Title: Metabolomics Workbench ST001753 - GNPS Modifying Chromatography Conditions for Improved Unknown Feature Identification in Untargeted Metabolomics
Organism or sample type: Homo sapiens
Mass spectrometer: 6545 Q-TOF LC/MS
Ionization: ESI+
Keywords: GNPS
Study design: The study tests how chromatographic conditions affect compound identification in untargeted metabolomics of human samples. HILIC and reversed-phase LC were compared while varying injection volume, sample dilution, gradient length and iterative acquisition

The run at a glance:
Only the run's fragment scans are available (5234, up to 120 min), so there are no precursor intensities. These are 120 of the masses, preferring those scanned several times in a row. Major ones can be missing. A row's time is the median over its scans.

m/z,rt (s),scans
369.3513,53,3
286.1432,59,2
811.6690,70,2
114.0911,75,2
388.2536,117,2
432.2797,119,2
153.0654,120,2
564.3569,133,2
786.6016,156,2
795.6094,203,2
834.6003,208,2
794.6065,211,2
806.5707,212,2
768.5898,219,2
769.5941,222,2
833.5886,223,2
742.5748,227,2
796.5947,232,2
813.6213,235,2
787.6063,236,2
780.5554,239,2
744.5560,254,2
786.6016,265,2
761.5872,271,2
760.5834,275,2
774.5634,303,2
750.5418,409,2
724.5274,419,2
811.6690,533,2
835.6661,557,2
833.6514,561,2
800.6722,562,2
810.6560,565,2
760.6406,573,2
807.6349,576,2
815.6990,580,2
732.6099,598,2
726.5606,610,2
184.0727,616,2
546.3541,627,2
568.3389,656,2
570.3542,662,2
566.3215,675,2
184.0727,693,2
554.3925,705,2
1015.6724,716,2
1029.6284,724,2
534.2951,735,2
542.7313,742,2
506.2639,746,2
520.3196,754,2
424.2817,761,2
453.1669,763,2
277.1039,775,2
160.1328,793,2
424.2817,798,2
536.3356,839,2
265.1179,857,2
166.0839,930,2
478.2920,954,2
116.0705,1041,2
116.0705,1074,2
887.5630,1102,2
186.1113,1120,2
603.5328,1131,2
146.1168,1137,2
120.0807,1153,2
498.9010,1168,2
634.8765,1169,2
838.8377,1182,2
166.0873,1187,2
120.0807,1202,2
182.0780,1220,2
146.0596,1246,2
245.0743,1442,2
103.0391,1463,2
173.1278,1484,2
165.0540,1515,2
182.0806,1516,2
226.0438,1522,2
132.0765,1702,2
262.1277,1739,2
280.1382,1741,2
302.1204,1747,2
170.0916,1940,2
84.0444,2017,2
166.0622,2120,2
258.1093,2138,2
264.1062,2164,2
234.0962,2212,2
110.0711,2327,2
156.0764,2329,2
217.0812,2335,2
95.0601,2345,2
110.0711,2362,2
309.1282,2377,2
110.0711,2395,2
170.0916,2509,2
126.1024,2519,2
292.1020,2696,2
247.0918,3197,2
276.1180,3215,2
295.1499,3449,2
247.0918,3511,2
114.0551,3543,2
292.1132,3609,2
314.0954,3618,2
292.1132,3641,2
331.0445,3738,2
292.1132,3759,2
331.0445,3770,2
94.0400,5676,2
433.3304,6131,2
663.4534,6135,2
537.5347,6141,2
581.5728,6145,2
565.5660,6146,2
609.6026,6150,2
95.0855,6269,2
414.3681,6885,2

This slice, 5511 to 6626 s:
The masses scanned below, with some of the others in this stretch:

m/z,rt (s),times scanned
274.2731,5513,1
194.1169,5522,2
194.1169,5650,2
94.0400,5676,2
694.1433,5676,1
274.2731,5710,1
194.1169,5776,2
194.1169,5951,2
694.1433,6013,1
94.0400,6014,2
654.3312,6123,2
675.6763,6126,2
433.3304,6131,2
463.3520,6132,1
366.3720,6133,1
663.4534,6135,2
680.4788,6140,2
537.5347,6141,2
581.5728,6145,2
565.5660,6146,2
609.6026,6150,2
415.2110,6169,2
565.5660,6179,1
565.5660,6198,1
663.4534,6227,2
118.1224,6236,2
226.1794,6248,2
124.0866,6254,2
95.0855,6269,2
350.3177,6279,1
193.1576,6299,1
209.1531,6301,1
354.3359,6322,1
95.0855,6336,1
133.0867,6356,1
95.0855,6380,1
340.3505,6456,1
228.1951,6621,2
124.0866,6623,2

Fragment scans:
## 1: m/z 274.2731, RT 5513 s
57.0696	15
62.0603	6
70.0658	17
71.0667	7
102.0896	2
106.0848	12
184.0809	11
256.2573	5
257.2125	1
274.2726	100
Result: Ion C16H36NO2+, likely [M+H]+ of C16H35NO2; structure open.
Annotated peaks:
57.0696 C4H9+
62.0603 C2H8NO+
70.0658 C4H8N+
274.2726 C16H36NO2+ precursor
Chance of each structure:
Lauryldiethanolamine, CCCCCCCCCCCCN(CCO)CCO as [M+H]+, p=38%
Palmitic acid, CCCCCCCCCCCCCCCC(=O)O as [M+NH4]+, p=4%
other, p=58%

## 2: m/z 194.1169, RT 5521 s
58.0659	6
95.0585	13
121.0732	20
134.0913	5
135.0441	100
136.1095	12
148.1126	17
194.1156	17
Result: Ion C11H16NO2+, likely [M+H]+ of C11H15NO2; structure open.
Annotated peaks:
58.0659 C3H8N+ loss of C8H8O2
135.0441 C8H7O2+ loss of C3H9N
148.1126 C10H14N+ loss of CH2O2
194.1156 C11H16NO2+ precursor
Chance of each structure for C11H15NO2 [M+H]+:
2-phenyl-2-(propan-2-ylamino)acetic acid, CC(C)NC(C(=O)O)c1ccccc1, p=9%
1,3-Benzodioxolylbutanamine, CCC(N)Cc1ccc2c(c1)OCO2, p=5%
other, p=86%

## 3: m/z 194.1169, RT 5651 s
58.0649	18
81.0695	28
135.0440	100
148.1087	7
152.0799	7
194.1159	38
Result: Composition C11H16NO2+; not identified further.
Annotated peaks:
58.0649 C3H8N+ loss of C8H8O2
81.0695 C6H9+ loss of C5H7NO2
135.0440 C8H7O2+ loss of C3H9N
194.1159 C11H16NO2+ precursor

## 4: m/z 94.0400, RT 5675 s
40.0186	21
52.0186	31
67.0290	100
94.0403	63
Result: Ion C4H4N3+, likely [M+H]+ of C4H3N3; structure open.
Annotated peaks:
40.0186 C2H2N+ loss of C2H2N2
52.0186 C3H2N+ loss of CH2N2
67.0290 C3H3N2+ loss of HCN
94.0403 C4H4N3+ precursor
Chance of each structure for C4H3N3 [M+H]+:
1H-imidazole-5-carbonitrile, N#Cc1cnc[nH]1, p=8%
2-(aminomethylidene)propanedinitrile, N#CC(C#N)=CN, p=7%
other, p=85%

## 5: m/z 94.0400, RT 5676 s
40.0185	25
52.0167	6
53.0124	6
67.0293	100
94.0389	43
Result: Ion C4H4N3+, likely [M+H]+ of C4H3N3; structure open.
Annotated peaks:
40.0185 C2H2N+ loss of C2H2N2
53.0124 C2HN2+ loss of C2H3N
67.0293 C3H3N2+ loss of HCN
94.0389 C4H4N3+ precursor
Chance of each structure for C4H3N3 [M+H]+:
1H-imidazole-5-carbonitrile, N#Cc1cnc[nH]1, p=8%
2-(aminomethylidene)propanedinitrile, N#CC(C#N)=CN, p=7%
other, p=85%

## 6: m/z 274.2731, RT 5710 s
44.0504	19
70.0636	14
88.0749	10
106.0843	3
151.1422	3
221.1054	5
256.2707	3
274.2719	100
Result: Composition C16H36NO2+; not identified further.
Annotated peaks:
44.0504 C2H6N+
88.0749 C4H10NO+ loss of C12H26O
274.2719 C16H36NO2+ precursor

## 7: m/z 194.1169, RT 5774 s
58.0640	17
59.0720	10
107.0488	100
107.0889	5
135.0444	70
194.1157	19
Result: Ion C11H16NO2+, likely [M+H]+ of C11H15NO2; structure open.
Annotated peaks:
107.0488 C7H7O+ loss of C4H9NO
135.0444 C8H7O2+ loss of C3H9N
194.1157 C11H16NO2+ precursor

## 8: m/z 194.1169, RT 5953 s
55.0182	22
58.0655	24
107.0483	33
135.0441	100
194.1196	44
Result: Ion C11H16NO2+, likely [M+H]+ of C11H15NO2; structure open.
Annotated peaks:
55.0182 C3H3O+ loss of C8H13NO
58.0655 C3H8N+ loss of C8H8O2
107.0483 C7H7O+ loss of C4H9NO
135.0441 C8H7O2+ loss of C3H9N

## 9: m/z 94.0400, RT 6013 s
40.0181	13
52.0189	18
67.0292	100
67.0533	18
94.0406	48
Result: Ion C4H4N3+, likely [M+H]+ of C4H3N3; structure open.
Annotated peaks:
40.0181 C2H2N+ loss of C2H2N2
52.0189 C3H2N+ loss of CH2N2
67.0292 C3H3N2+ loss of HCN
94.0406 C4H4N3+ precursor
Chance of each structure for C4H3N3 [M+H]+:
1H-imidazole-5-carbonitrile, N#Cc1cnc[nH]1, p=8%
2-(aminomethylidene)propanedinitrile, N#CC(C#N)=CN, p=7%
other, p=85%

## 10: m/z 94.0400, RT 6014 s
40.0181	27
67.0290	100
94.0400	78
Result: Ion C4H4N3+, likely [M+H]+ of C4H3N3; structure open.
Annotated peaks:
40.0181 C2H2N+ loss of C2H2N2
67.0290 C3H3N2+ loss of HCN
94.0400 C4H4N3+ precursor
Chance of each structure for C4H3N3 [M+H]+:
1H-imidazole-5-carbonitrile, N#Cc1cnc[nH]1, p=8%
2-(aminomethylidene)propanedinitrile, N#CC(C#N)=CN, p=7%
other, p=85%

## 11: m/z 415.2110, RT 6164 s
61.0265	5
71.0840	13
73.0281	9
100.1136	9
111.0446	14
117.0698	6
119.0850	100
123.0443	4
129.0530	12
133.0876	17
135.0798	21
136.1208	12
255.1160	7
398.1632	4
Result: Tentative composition C24H31O6+.
Annotated peaks:
73.0281 C3H5O2+
111.0446 C6H7O2+
117.0698 C9H9+
119.0850 C9H11+
123.0443 C7H7O2+
135.0798 C9H11O+
Chance of each structure:
Dimethyldibenzylidene sorbitol, Cc1ccc(C2OC3COC(c4ccc(C)c(C)c4)OC3C(C(O)CO)O2)cc1C as [M+H]+, p=16%
Schizandrin, COc1cc2c(c(OC)c1OC)-c1c(cc(OC)c(OC)c1OC)CC(C)(O)C(C)C2 as [M+H-H2O]+, p=8%
CCc1ccc(C2OC3COC(c4ccc(CC)cc4)OC3C(C(O)CO)O2)cc1 as [M+H]+, p=8%
other, p=68%

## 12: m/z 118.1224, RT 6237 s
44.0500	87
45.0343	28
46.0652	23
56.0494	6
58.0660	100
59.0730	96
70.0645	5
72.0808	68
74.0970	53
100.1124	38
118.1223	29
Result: Formula C6H15NO, ion [M+H]+. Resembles N,N-Diethylethanolamine (CCN(CC)CCO) but not peak for peak; possibly an isomer.
Annotated peaks:
44.0500 C2H6N+ loss of C4H10O
45.0343 C2H5O+ loss of C4H11N
46.0652 C2H8N+ loss of C4H8O
56.0494 C3H6N+
58.0660 C3H8N+ loss of C3H8O
70.0645 C4H8N+
72.0808 C4H10N+ loss of C2H6O
74.0970 C4H12N+ loss of C2H4O
100.1124 C6H14N+ loss of H2O
118.1223 C6H16NO+ precursor

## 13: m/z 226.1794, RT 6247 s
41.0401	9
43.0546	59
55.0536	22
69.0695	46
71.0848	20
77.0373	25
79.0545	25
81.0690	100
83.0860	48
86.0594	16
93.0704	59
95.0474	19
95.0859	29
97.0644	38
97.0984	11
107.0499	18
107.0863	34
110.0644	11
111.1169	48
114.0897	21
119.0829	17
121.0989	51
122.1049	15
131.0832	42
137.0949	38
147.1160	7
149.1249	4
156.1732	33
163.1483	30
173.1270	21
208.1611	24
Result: Composition C13H24NO2+; not identified further.
Annotated peaks:
43.0546 C3H7+ loss of C10H17NO2
55.0536 C4H7+ loss of C9H17NO2
69.0695 C5H9+ loss of C8H15NO2
71.0848 C5H11+ loss of C8H13NO2
79.0545 C6H7+ loss of C7H17NO2
81.0690 C6H9+ loss of C7H15NO2
83.0860 C6H11+ loss of C7H13NO2
86.0594 C4H8NO+ loss of C9H16O
93.0704 C7H9+ loss of C6H15NO2
95.0859 C7H11+ loss of C6H13NO2
97.0644 C6H9O+ loss of C7H15NO
107.0499 C7H7O+
107.0863 C8H11+ loss of C5H13NO2
111.1169 C8H15+ loss of C5H9NO2
137.0949 C9H13O+ loss of C4H11NO
147.1160 C11H15+
163.1483 C12H19+ loss of CH5NO2

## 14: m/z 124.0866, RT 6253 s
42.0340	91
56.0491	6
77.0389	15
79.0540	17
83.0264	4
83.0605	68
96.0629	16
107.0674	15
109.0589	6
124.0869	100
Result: Composition C6H10N3+; not identified further.
Annotated peaks:
42.0340 C2H4N+ loss of C4H6N2
56.0491 C3H6N+ loss of C3H4N2
83.0605 C4H7N2+ loss of C2H3N
124.0869 C6H10N3+ precursor

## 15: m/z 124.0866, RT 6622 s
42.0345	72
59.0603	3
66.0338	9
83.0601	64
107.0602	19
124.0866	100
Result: Composition C6H10N3+; not identified further.
Annotated peaks:
42.0345 C2H4N+ loss of C4H6N2
59.0603 C2H7N2+ loss of C4H3N
66.0338 C4H4N+ loss of C2H6N2
83.0601 C4H7N2+ loss of C2H3N
107.0602 C6H7N2+ loss of NH3
124.0866 C6H10N3+ precursor

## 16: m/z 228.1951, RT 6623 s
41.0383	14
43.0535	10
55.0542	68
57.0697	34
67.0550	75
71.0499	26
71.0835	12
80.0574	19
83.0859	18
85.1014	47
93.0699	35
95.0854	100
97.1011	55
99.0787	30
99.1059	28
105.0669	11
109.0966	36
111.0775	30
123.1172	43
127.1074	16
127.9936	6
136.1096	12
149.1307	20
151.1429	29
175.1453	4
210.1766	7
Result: Composition C13H26NO2+; not identified further.
Annotated peaks:
41.0383 C3H5+ loss of C10H21NO2
43.0535 C3H7+ loss of C10H19NO2
55.0542 C4H7+ loss of C9H19NO2
57.0697 C4H9+ loss of C9H17NO2
67.0550 C5H7+ loss of C8H19NO2
71.0499 C4H7O+ loss of C9H19NO
83.0859 C6H11+ loss of C7H15NO2
85.1014 C6H13+ loss of C7H13NO2
93.0699 C7H9+
95.0854 C7H11+ loss of C6H15NO2
97.1011 C7H13+ loss of C6H13NO2
123.1172 C9H15+ loss of C4H11NO2

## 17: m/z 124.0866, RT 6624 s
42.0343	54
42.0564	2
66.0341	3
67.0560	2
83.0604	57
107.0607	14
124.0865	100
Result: Composition C6H10N3+; not identified further.
Annotated peaks:
42.0343 C2H4N+ loss of C4H6N2
66.0341 C4H4N+ loss of C2H6N2
83.0604 C4H7N2+ loss of C2H3N
107.0607 C6H7N2+ loss of NH3
124.0865 C6H10N3+ precursor

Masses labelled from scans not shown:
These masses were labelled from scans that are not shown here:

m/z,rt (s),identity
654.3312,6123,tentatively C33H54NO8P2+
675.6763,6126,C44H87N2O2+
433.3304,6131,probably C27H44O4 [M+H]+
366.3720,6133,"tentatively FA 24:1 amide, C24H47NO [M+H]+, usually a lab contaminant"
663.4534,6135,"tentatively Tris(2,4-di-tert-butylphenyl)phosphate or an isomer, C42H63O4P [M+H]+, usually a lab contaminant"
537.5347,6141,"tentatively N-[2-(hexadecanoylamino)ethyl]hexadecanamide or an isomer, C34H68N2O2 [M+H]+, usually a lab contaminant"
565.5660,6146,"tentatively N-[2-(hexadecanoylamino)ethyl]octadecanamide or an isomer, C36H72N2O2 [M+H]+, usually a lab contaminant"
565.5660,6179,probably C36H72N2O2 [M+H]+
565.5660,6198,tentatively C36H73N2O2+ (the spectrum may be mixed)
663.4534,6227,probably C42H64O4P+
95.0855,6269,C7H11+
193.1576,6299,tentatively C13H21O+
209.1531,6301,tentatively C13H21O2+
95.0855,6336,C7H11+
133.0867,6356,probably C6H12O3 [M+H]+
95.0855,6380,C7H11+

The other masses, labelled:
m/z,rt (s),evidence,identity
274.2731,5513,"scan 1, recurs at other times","probably C16H35NO2 [M+H]+ (perhaps background, or a peak's tail)"
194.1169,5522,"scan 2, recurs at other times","probably C11H15NO2 [M+H]+ (perhaps background, or a peak's tail)"
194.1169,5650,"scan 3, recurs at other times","C11H16NO2+ (perhaps background, or a peak's tail)"
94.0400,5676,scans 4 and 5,probably C4H3N3 [M+H]+
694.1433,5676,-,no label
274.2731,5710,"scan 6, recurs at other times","C16H36NO2+ (perhaps background, or a peak's tail)"
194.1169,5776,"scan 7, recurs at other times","probably C11H15NO2 [M+H]+ (perhaps background, or a peak's tail)"
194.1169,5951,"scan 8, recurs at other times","probably C11H15NO2 [M+H]+ (perhaps background, or a peak's tail)"
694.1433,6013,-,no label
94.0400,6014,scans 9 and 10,probably C4H3N3 [M+H]+
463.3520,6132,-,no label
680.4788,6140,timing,"probably [M+NH4]+ of the molecule that gives 663.4534 (tentatively Tris(2,4-di-tert-butylphenyl)phosphate or an isomer), usually a lab contaminant"
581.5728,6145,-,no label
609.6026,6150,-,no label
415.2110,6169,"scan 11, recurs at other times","tentatively C24H31O6+ (perhaps background, or a peak's tail)"
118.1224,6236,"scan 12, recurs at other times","tentatively N,N-Diethylethanolamine or an isomer, C6H15NO [M+H]+, usually a lab contaminant (perhaps background, or a peak's tail)"
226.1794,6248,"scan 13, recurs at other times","C13H24NO2+ (perhaps background, or a peak's tail)"
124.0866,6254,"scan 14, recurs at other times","C6H10N3+ (perhaps background, or a peak's tail)"
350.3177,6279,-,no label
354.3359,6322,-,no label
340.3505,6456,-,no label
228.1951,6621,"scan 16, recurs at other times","C13H26NO2+ (perhaps background, or a peak's tail)"
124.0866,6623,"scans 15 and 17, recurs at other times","C6H10N3+ (perhaps background, or a peak's tail)"

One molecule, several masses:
- At 6135 s, 2 masses probably come from one molecule, tentatively Tris(2,4-di-tert-butylphenyl)phosphate or an isomer (C42H63O4P), usually a lab contaminant: 663.4534 [M+H]+ and 680.4788 [M+NH4]+.